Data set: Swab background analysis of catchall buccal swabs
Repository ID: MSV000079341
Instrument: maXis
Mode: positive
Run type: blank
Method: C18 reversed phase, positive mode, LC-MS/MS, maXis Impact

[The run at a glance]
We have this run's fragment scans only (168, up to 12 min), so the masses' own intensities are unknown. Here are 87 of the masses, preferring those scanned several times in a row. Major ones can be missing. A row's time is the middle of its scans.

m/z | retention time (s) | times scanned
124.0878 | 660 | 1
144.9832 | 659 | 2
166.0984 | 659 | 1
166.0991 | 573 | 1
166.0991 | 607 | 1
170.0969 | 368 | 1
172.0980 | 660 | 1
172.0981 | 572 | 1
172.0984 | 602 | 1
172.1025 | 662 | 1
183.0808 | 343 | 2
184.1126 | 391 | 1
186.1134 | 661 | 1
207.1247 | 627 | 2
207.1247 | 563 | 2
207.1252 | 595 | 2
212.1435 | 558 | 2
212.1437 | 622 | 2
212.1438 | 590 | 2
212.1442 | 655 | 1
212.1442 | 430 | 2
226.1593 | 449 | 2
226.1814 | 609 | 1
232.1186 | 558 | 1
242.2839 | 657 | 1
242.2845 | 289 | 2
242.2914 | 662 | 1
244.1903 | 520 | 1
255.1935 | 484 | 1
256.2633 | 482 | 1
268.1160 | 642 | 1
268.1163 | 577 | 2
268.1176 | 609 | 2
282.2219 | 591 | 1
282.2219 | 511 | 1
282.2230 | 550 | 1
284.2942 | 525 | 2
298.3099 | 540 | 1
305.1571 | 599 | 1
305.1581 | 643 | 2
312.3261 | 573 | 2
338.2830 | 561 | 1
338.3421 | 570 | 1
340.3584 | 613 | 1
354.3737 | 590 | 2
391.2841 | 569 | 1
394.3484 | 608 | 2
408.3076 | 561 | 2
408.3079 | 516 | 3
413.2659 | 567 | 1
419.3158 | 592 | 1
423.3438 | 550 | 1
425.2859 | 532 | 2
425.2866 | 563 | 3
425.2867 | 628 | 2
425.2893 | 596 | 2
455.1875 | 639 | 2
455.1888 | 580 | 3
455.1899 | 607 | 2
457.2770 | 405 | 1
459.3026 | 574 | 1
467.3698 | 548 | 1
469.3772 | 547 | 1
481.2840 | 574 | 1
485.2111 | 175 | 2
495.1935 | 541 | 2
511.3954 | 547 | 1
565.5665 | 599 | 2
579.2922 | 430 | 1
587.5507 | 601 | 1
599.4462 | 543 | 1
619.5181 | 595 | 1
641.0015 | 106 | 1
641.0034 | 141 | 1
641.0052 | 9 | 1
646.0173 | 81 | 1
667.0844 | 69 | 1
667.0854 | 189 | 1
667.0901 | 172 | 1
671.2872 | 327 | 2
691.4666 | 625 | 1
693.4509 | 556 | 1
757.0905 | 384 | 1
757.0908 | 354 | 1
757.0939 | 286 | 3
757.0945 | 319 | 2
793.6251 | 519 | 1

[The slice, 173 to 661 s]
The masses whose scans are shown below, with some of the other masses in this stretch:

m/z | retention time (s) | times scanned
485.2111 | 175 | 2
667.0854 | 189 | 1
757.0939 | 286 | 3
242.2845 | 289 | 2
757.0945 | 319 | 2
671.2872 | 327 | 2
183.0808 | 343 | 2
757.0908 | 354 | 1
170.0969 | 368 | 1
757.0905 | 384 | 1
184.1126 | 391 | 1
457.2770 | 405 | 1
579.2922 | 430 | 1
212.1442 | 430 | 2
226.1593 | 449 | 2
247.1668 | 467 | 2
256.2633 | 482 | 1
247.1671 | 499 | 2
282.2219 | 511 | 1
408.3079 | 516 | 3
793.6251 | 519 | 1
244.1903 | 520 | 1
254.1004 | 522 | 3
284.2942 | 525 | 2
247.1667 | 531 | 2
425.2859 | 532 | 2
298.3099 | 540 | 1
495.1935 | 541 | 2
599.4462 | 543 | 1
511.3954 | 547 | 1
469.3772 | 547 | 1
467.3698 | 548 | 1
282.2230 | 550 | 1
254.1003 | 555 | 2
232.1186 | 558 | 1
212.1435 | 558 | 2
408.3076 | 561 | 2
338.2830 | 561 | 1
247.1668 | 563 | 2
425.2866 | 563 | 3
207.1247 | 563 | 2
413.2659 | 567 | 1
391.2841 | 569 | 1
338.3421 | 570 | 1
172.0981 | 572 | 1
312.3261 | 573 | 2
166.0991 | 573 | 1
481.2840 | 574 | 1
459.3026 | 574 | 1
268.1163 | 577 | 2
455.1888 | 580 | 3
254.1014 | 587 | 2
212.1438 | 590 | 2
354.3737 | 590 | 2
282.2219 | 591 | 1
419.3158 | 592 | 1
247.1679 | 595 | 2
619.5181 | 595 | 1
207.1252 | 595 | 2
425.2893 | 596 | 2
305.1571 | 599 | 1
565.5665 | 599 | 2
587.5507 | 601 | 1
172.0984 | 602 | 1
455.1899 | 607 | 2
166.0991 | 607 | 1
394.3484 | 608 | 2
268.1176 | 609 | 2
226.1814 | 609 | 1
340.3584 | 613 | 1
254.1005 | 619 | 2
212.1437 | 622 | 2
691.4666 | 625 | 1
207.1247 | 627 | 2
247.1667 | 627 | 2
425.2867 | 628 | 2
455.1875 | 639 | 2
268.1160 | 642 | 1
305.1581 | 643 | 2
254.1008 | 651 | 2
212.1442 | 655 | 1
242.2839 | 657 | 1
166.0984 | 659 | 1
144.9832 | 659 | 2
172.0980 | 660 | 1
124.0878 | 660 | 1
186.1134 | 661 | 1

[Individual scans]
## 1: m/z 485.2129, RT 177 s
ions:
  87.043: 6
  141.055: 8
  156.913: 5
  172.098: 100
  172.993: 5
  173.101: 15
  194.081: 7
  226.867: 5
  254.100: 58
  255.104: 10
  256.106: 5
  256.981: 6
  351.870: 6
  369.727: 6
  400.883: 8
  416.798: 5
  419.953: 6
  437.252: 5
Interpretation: Ion formula probably C20H34N2NaO10+. A better scan would help confirm this.
Assigned peaks: m/z 87.043 C4H7O2+; m/z 141.055 C7H9O3+

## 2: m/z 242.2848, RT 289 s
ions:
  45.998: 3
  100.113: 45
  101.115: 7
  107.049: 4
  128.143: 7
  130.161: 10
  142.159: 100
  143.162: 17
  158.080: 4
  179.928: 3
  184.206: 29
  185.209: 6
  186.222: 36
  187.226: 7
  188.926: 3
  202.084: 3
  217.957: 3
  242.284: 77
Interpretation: Composition C16H36N+; not identified further. Class: Organonitrogen compounds. A better scan would help confirm this.
Assigned peaks: m/z 100.113 C6H14N+ loss of C10H22; m/z 128.143 C8H18N+ loss of C8H18; m/z 142.159 C9H20N+ loss of C7H16; m/z 184.206 C12H26N+ loss of C4H10; m/z 186.222 C12H28N+ loss of C4H8; m/z 242.284 precursor

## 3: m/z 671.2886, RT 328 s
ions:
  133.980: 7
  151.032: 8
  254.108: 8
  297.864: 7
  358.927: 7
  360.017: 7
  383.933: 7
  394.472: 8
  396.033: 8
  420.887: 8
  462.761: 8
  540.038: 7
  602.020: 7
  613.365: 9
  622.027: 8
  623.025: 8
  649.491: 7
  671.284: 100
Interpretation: Composition C30H48NaO15+; not identified further. Another ion of the same compound would help confirm this.

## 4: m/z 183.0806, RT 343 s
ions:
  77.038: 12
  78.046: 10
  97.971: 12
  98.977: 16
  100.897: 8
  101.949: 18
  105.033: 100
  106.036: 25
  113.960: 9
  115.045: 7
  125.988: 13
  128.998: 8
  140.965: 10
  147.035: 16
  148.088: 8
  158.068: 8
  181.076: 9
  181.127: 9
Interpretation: Tentatively Benzophenone, O=C(c1ccccc1)c1ccccc1 (C13H10O, [M+H]+).
Assigned peaks: m/z 77.038 C6H5+ loss of C7H6O; m/z 105.033 C7H5O+ loss of C6H6
Candidates for C13H10O [M+H]+, with the chance of each: Benzophenone, O=C(c1ccccc1)c1ccccc1 57%; something else 43%

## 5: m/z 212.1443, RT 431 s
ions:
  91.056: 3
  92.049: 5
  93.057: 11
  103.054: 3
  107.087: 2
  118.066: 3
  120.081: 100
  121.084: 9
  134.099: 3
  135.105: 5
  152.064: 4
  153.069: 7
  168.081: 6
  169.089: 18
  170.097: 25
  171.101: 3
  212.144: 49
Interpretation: Tentatively N-phenyl-4-propan-2-ylaniline, CC(C)c1ccc(Nc2ccccc2)cc1 (C15H17N, [M+H]+).
Assigned peaks: m/z 92.049 C6H6N+ loss of C9H12; m/z 120.081 C8H10N+ loss of C7H8; m/z 153.069 C12H9+ loss of C3H9N; m/z 168.081 C12H10N+ loss of C3H8; m/z 170.097 C12H12N+ loss of C3H6; m/z 212.144 precursor
Candidates for C15H17N [M+H]+, with the chance of each: N-phenyl-4-propan-2-ylaniline, CC(C)c1ccc(Nc2ccccc2)cc1 66%; something else 34%

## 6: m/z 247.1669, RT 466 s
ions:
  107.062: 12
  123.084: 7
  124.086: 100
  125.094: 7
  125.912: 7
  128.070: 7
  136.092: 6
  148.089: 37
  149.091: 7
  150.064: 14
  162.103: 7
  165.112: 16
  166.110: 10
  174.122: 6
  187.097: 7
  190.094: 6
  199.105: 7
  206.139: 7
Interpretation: Ion formula probably C16H23O2+. A better scan would help confirm this. Much of the strong signal is not assigned to this ion.

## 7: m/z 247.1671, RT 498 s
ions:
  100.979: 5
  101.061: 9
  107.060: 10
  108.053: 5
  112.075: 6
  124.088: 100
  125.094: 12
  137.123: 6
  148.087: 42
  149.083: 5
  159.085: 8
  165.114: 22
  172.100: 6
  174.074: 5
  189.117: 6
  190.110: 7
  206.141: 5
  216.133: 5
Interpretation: Ion formula probably C12H19N6+.
Assigned peaks: m/z 107.060 C6H7N2+ loss of C6H12N4; m/z 124.088 C6H10N3+ loss of C6H9N3; m/z 148.087 C8H10N3+ loss of C4H9N3; m/z 149.083 C7H9N4+ loss of C5H10N2; m/z 165.114 C8H13N4+ loss of C4H6N2; m/z 190.110 C9H12N5+ loss of C3H7N; m/z 206.141 C10H16N5+ loss of C2H3N

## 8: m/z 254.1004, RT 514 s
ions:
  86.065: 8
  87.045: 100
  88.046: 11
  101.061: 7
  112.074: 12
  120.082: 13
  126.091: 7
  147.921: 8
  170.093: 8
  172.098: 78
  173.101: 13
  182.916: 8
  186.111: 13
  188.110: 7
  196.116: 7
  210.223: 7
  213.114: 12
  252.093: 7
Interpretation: Low-mass fragments fit 87.045 C4H7O2+. Tentative formulas, best first: C12H16NO5+, score 0.27. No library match.

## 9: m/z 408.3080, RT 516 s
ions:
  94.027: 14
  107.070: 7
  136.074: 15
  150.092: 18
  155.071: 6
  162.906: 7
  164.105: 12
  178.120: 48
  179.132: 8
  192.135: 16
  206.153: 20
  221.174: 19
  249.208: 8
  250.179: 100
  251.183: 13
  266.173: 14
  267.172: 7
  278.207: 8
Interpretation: Low-mass fragments fit 107.070 C4H11O3+. Tentative formulas, best first: C24H42NO4+, score 0.42. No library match.

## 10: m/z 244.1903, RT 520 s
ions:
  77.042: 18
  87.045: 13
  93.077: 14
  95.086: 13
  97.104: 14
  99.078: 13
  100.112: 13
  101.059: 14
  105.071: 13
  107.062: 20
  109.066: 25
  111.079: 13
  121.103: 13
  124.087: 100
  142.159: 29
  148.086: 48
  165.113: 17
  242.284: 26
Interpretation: Ion formula probably C13H26NO3+.

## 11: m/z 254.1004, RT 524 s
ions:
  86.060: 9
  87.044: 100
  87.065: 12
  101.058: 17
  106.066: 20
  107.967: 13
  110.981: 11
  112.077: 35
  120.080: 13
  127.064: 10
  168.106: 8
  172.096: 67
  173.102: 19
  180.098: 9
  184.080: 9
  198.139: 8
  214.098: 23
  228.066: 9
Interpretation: Low-mass fragments fit 87.044 C4H7O2+, 86.060 C4H8NO+. Tentative formulas, best first: C12H16NO5+, score 0.35. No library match.

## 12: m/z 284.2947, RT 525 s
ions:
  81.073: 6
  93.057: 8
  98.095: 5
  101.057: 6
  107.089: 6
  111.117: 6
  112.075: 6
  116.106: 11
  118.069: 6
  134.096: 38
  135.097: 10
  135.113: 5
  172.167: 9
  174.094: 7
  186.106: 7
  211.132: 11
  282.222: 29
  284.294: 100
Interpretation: Ion formula probably C18H38NO+.

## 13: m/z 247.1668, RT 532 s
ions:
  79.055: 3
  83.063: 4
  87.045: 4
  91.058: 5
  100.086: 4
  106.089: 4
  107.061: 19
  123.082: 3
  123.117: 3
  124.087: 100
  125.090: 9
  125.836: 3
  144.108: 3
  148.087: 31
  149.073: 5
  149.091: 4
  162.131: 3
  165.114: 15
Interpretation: Ion formula probably C12H19N6+.
Assigned peaks: m/z 107.061 C6H7N2+ loss of C6H12N4; m/z 124.087 C6H10N3+ loss of C6H9N3; m/z 148.087 C8H10N3+ loss of C4H9N3; m/z 165.114 C8H13N4+ loss of C4H6N2

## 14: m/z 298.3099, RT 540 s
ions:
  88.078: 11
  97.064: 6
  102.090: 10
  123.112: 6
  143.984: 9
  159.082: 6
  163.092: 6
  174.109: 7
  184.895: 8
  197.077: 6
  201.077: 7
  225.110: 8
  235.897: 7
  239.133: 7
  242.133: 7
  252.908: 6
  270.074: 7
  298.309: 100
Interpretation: Ion formula probably C19H40NO+.

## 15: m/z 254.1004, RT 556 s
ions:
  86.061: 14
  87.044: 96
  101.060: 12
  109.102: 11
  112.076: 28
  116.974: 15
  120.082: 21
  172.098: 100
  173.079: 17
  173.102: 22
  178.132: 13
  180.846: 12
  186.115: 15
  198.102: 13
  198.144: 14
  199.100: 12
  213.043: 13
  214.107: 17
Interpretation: Low-mass fragments fit 87.044 C4H7O2+, 86.061 C4H8NO+. Formula: undetermined. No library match.

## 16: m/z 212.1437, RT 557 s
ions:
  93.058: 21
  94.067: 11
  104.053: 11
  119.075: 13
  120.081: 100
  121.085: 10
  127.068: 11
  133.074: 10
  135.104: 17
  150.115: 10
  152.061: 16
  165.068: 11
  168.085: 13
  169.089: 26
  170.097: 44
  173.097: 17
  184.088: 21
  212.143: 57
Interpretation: C15H18N+; most likely C15H17N as [M+H]+. No structure assigned.
Assigned peaks: m/z 94.067 C6H8N+ loss of C9H10; m/z 120.081 C8H10N+ loss of C7H8; m/z 170.097 C12H12N+ loss of C3H6; m/z 212.143 precursor
Candidates for C15H17N [M+H]+, with the chance of each: N-phenyl-4-propan-2-ylaniline, CC(C)c1ccc(Nc2ccccc2)cc1 15%; something else 85%

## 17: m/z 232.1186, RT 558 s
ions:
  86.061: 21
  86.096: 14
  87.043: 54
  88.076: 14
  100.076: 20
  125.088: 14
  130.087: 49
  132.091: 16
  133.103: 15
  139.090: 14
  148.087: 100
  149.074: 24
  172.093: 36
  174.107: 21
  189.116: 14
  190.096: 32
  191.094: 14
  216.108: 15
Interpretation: Precursor loses C5H8O4 to 100.076, C6H10O4 to 86.061. Low-mass fragments fit 88.076 C4H10NO+, 87.043 C4H7O2+, 86.096 C5H12N+, 86.061 C4H8NO+. Tentative formulas, best first: C10H18NO5+, score 0.25. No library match.

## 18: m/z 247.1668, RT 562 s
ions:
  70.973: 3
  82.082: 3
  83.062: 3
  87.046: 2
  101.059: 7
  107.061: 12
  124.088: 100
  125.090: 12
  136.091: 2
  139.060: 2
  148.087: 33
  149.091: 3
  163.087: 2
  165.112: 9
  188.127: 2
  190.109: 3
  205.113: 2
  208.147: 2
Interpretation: Ion formula probably C12H19N6+.
Assigned peaks: m/z 107.061 C6H7N2+ loss of C6H12N4; m/z 124.088 C6H10N3+ loss of C6H9N3; m/z 148.087 C8H10N3+ loss of C4H9N3; m/z 165.112 C8H13N4+ loss of C4H6N2

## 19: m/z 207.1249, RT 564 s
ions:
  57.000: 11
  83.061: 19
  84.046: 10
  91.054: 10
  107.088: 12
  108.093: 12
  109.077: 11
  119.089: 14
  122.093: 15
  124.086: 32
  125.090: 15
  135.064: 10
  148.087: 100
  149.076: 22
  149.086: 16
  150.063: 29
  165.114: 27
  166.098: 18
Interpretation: Precursor loses C2H2O to 165.114. Low-mass fragments fit 109.077 C6H9N2+, 84.046 C4H6NO+, 83.061 C4H7N2+. Tentative formulas, best first: C10H15N4O+, score 0.24. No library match.

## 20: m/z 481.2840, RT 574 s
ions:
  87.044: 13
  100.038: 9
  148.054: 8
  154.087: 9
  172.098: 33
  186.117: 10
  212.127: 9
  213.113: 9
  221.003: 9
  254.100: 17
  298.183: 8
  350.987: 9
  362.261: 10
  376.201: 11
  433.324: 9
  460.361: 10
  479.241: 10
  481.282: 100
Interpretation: Composition C28H43NaO3P+; not identified further. Another ion of the same compound would help confirm this.

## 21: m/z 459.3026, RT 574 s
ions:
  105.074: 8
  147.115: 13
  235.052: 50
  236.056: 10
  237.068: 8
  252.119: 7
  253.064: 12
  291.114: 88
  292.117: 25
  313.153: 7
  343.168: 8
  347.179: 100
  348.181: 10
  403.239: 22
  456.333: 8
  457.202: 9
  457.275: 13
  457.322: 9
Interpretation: C28H44O3P+; most likely C28H43O3P as [M+H]+. No structure assigned. Class: Benzene and substituted derivatives.
Assigned peaks: m/z 147.115 C11H15+; m/z 291.114 C16H20O3P+ loss of C12H24; m/z 347.179 C20H28O3P+ loss of C8H16; m/z 403.239 C24H36O3P+ loss of C4H8
Candidates for C28H43O3P [M+H]+, with the chance of each: bis(2,4-ditert-butylphenyl) hydrogen phosphite, CC(C)(C)c1ccc(OP(O)Oc2ccc(C(C)(C)C)cc2C(C)(C)C)c(C(C)(C)C)c1 49%; bis(3,5-ditert-butylphenyl) hydrogen phosphite, CC(C)(C)c1cc(OP(O)Oc2cc(C(C)(C)C)cc(C(C)(C)C)c2)cc(C(C)(C)C)c1 3%; bis(3,4-ditert-butylphenyl) hydrogen phosphite, CC(C)(C)c1ccc(OP(O)Oc2ccc(C(C)(C)C)c(C(C)(C)C)c2)cc1C(C)(C)C 3%; something else 45%

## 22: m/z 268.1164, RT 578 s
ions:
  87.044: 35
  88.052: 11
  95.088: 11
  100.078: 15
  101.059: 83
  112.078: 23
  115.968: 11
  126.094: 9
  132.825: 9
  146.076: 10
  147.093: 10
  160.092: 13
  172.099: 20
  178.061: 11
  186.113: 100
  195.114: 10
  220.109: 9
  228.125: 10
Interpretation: Tentative formulas, best first: C13H18NO5+, score 0.53. Under C13H18NO5+: fragments: 186.113 C9H16NO3+, 101.059 C5H9O2+, 87.044 C4H7O2+. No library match.

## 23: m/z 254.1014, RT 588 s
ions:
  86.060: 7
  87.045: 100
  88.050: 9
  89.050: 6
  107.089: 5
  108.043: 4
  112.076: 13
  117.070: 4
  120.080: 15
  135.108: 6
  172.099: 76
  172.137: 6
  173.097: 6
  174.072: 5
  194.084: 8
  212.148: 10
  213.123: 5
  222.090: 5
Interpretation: Tentative formulas, best first: C12H16NO5+, score 0.61. Under C12H16NO5+: assigned ions: 194.084 C10H12NO3+, 120.080 C8H10N+, 117.070 C9H9+, 112.076 C6H10NO+, 108.043 C6H6NO+, 87.045 C4H7O2+, 86.060 C4H8NO+. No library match.

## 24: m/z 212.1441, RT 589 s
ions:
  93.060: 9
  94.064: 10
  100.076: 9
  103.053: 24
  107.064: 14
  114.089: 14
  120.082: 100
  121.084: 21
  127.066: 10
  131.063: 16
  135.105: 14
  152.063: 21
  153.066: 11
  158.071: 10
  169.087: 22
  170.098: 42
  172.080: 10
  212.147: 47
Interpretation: Ion formula probably C15H18N+.
Assigned peaks: m/z 94.064 C6H8N+ loss of C9H10; m/z 103.053 C8H7+ loss of C7H11N; m/z 120.082 C8H10N+ loss of C7H8; m/z 170.098 C12H12N+ loss of C3H6

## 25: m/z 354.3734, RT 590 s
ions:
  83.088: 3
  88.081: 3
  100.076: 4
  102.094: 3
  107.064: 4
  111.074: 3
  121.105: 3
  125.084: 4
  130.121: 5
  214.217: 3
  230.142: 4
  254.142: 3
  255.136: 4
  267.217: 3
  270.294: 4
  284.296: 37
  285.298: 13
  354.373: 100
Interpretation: C23H48NO+; most likely C23H47NO as [M+H]+. No structure assigned. Class: Fatty Acyls.
Assigned peaks: m/z 100.076 C5H10NO+; m/z 130.121 C7H16NO+; m/z 214.217 C13H28NO+ loss of C10H20; m/z 284.296 C18H38NO+ loss of C5H10; m/z 354.373 precursor
Candidates for C23H47NO [M+H]+, with the chance of each: amylamine-C18:0, CCCCCCCCCCCCCCCCCC(=O)NCCCCC 14%; N-(3-methylbutyl)octadecanamide, CCCCCCCCCCCCCCCCCC(=O)NCCC(C)C 9%; something else 77%

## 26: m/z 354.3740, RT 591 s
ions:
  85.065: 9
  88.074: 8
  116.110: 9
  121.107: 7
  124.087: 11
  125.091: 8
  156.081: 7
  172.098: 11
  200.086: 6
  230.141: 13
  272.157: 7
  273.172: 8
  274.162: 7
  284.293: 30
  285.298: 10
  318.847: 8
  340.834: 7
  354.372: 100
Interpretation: Ion formula probably C23H48NO+. A better scan would help confirm this.

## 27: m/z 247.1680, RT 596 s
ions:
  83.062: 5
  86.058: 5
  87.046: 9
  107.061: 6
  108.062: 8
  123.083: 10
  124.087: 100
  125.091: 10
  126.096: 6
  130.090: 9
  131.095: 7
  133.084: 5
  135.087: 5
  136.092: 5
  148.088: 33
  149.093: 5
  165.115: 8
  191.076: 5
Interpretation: Ion formula probably C16H23O2+.
Assigned peaks: m/z 87.046 C4H7O2+ loss of C12H16

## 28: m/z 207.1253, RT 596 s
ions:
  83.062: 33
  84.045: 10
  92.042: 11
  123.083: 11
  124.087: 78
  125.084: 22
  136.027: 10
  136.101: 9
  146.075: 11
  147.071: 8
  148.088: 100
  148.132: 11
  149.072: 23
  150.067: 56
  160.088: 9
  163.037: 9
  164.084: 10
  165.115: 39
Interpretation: Ion formula probably C10H15N4O+. A better scan would help confirm this.
Assigned peaks: m/z 83.062 C4H7N2+ loss of C6H8N2O; m/z 84.045 C4H6NO+ loss of C6H9N3; m/z 124.087 C6H10N3+ loss of C4H5NO; m/z 149.072 C8H9N2O+ loss of C2H6N2; m/z 150.067 C7H8N3O+ loss of C3H7N; m/z 160.088 C9H10N3+ loss of CH5NO; m/z 165.115 C8H13N4+ loss of C2H2O

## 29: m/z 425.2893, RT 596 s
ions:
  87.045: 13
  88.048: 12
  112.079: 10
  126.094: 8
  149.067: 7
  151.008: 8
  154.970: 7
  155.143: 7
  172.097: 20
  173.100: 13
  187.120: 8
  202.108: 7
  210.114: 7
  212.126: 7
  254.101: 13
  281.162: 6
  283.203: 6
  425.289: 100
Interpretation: Low-mass fragments fit 87.045 C4H7O2+. Formula: undetermined. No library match.

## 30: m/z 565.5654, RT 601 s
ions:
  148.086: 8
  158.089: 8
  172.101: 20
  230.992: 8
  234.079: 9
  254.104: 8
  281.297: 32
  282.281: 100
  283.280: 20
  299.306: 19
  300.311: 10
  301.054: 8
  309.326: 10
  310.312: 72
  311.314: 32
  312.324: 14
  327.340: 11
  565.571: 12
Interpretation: Tentative formulas, best first: C36H73N2O2+, score 0.15. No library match.

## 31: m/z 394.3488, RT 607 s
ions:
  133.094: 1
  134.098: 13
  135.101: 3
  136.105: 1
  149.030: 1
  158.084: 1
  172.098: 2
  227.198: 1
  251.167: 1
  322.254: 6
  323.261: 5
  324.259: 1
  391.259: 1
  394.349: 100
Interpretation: Tentatively DODPA, CC(C)(C)CC(C)(C)c1ccc(Nc2ccc(C(C)(C)CC(C)(C)C)cc2)cc1 (C28H43N, [M+H]+). Class: Benzene and substituted derivatives.
Assigned peaks: m/z 134.098 C9H12N+; m/z 322.254 C23H32N+ loss of C5H12; m/z 394.349 precursor
Candidates for C28H43N [M+H]+, with the chance of each: DODPA, CC(C)(C)CC(C)(C)c1ccc(Nc2ccc(C(C)(C)CC(C)(C)C)cc2)cc1 69%; CCCCCC(C)(C)c1ccc(Nc2ccc(C(C)(C)CCCCC)cc2)cc1 12%; CCC(C)(C)C(C)(C)c1ccc(Nc2ccc(C(C)(C)C(C)(C)CC)cc2)cc1 4%; something else 15%

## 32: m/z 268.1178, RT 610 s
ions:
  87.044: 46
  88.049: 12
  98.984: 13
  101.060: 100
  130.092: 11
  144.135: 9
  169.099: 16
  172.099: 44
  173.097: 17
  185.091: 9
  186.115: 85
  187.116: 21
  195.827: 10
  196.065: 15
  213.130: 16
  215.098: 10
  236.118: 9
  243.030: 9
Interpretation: Low-mass fragments fit 87.044 C4H7O2+. Formula: undetermined. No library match.

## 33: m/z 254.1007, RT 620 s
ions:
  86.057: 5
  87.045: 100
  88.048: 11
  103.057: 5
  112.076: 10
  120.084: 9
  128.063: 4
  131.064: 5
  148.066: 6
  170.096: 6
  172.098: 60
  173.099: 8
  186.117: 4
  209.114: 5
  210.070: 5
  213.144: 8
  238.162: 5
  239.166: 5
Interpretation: Ion formula probably C10H17NNaO5+. Another ion of the same compound would help confirm this.
Assigned peaks: m/z 87.045 C4H7O2+ loss of C6H10NNaO3; m/z 112.076 C6H10NO+ loss of C4H7NaO4

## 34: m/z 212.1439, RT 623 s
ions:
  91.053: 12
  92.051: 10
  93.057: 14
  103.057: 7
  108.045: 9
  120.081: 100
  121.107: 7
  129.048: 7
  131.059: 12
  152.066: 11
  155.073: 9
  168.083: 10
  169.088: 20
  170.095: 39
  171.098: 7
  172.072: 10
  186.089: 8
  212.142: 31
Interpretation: C15H18N+; most likely C15H17N as [M+H]+. No structure assigned.
Assigned peaks: m/z 91.053 C7H7+ loss of C8H11N; m/z 92.051 C6H6N+ loss of C9H12; m/z 120.081 C8H10N+ loss of C7H8; m/z 168.083 C12H10N+ loss of C3H8; m/z 170.095 C12H12N+ loss of C3H6; m/z 212.142 precursor
Candidates for C15H17N [M+H]+, with the chance of each: N-phenyl-4-propan-2-ylaniline, CC(C)c1ccc(Nc2ccccc2)cc1 20%; something else 80%

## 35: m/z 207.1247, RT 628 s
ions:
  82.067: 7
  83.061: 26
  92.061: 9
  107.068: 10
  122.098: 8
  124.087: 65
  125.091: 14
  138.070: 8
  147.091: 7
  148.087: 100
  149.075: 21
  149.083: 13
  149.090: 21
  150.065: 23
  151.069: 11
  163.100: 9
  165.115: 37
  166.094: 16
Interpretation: Ion formula probably C10H15N4O+. Another ion of the same compound would help confirm this.
Assigned peaks: m/z 83.061 C4H7N2+ loss of C6H8N2O; m/z 122.098 C8H12N+ loss of C2H3N3O; m/z 124.087 C6H10N3+ loss of C4H5NO; m/z 147.091 C9H11N2+ loss of CH4N2O; m/z 148.087 C8H10N3+ loss of C2H5NO; m/z 149.083 C7H9N4+ loss of C3H6O; m/z 150.065 C7H8N3O+ loss of C3H7N; m/z 165.115 C8H13N4+ loss of C2H2O

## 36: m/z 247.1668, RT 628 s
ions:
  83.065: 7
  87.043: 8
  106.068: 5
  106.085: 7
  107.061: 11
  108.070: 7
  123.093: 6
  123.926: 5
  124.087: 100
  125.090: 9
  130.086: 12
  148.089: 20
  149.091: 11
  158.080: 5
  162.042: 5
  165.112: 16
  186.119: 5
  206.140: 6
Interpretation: Composition C12H19N6+; not identified further. A better scan would help confirm this.
Assigned peaks: m/z 107.061 C6H7N2+ loss of C6H12N4; m/z 123.093 C7H11N2+ loss of C5H8N4; m/z 124.087 C6H10N3+ loss of C6H9N3; m/z 148.089 C8H10N3+ loss of C4H9N3; m/z 165.112 C8H13N4+ loss of C4H6N2; m/z 206.140 C10H16N5+ loss of C2H3N

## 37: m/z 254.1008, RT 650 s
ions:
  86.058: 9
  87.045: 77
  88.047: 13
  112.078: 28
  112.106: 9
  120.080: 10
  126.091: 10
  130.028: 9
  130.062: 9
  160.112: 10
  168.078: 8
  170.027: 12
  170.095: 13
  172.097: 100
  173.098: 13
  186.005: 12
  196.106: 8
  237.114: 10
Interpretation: Ion formula probably C10H17NNaO5+. A better scan would help confirm this.
Assigned peaks: m/z 87.045 C4H7O2+ loss of C6H10NNaO3; m/z 130.062 C7H9NNa+ loss of C3H8O5
Candidates for C10H17NO5 [M+Na]+, with the chance of each: 2-[acetyl(2-acetyloxyethyl)amino]ethyl acetate, CC(=O)OCCN(CCOC(C)=O)C(C)=O 32%; something else 68%

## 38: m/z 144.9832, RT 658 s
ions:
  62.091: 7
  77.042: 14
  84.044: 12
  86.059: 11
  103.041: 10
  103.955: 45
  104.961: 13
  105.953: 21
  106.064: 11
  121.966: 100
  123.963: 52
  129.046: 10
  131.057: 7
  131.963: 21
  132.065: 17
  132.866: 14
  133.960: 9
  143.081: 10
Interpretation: Reads as inorganic or metal-containing ion.

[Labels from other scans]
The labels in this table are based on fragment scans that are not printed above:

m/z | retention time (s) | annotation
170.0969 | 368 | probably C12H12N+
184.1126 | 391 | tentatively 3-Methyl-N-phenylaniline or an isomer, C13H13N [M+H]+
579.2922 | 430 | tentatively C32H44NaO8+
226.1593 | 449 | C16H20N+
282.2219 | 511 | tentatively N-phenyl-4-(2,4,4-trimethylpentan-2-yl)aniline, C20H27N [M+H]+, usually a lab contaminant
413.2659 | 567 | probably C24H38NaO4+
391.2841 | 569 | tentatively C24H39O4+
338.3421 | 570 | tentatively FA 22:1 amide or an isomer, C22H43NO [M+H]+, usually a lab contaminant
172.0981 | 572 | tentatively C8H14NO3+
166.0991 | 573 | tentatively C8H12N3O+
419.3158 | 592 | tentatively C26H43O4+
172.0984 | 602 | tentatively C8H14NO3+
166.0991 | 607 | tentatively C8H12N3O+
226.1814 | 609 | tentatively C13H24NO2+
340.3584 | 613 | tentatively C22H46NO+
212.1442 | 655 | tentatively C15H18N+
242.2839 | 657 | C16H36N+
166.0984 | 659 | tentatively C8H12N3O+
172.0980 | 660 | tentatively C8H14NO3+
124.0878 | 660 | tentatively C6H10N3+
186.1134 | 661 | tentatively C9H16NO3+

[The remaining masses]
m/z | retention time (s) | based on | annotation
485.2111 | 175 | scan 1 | tentatively C20H34N2NaO10+
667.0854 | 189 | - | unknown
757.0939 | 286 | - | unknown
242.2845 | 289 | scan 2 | probably C16H36N+
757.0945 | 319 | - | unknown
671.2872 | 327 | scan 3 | probably C30H48NaO15+
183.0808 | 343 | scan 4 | tentatively Benzophenone, C13H10O [M+H]+, usually a lab contaminant
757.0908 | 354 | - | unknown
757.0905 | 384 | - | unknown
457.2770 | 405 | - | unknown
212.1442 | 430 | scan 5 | tentatively N-phenyl-4-propan-2-ylaniline, C15H17N [M+H]+, usually a lab contaminant
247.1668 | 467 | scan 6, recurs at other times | tentatively C16H23O2+ (the spectrum may be mixed) (perhaps background, or a peak's tail)
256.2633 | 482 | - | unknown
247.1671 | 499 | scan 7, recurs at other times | tentatively C12H19N6+ (perhaps background, or a peak's tail)
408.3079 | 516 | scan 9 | unknown
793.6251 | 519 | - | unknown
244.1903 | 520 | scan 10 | tentatively C13H26NO3+
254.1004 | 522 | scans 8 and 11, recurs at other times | unknown (perhaps background, or a peak's tail)
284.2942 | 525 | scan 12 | tentatively C18H38NO+
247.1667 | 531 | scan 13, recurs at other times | tentatively C12H19N6+ (perhaps background, or a peak's tail)
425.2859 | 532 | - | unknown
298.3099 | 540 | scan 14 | tentatively C19H40NO+
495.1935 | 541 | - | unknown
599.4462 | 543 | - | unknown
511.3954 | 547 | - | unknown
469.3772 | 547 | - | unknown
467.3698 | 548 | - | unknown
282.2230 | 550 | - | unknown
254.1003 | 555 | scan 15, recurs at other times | unknown (perhaps background, or a peak's tail)
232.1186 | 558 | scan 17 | unknown
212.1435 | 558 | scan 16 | probably C15H17N [M+H]+
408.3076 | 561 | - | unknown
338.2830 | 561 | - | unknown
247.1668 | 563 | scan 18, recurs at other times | tentatively C12H19N6+ (perhaps background, or a peak's tail)
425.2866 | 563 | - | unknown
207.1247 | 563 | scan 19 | unknown
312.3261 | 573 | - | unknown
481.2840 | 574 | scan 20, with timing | probably [M+Na]+ of the molecule that gives 459.3026 (C28H43O3P)
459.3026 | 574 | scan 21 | probably C28H43O3P [M+H]+
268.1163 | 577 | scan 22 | unknown
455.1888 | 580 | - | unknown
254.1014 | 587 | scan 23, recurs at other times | unknown (perhaps background, or a peak's tail)
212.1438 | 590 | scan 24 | tentatively C15H18N+
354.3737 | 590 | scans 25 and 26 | probably C23H47NO [M+H]+
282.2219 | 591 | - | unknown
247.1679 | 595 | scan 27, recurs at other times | tentatively C16H23O2+ (perhaps background, or a peak's tail)
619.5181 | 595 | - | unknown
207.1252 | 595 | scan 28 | tentatively C10H15N4O+
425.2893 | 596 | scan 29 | unknown
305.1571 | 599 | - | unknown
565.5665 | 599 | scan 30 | unknown
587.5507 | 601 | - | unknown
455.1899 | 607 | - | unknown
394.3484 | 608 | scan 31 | tentatively DODPA, C28H43N [M+H]+, usually a lab contaminant
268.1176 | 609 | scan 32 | unknown
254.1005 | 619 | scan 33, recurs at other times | tentatively C10H17NNaO5+ (perhaps background, or a peak's tail)
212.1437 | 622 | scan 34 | probably C15H17N [M+H]+
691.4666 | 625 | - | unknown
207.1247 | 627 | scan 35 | tentatively C10H15N4O+
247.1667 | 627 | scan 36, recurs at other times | probably C12H19N6+ (perhaps background, or a peak's tail)
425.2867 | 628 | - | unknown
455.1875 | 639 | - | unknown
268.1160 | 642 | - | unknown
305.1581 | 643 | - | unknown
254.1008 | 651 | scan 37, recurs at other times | tentatively C10H17NNaO5+ (perhaps background, or a peak's tail)
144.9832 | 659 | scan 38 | probably an inorganic or metal-containing ion

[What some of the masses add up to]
- At 574 s, 2 masses probably come from one molecule, C28H43O3P: 459.3026 [M+H]+ and 481.2840 [M+Na]+.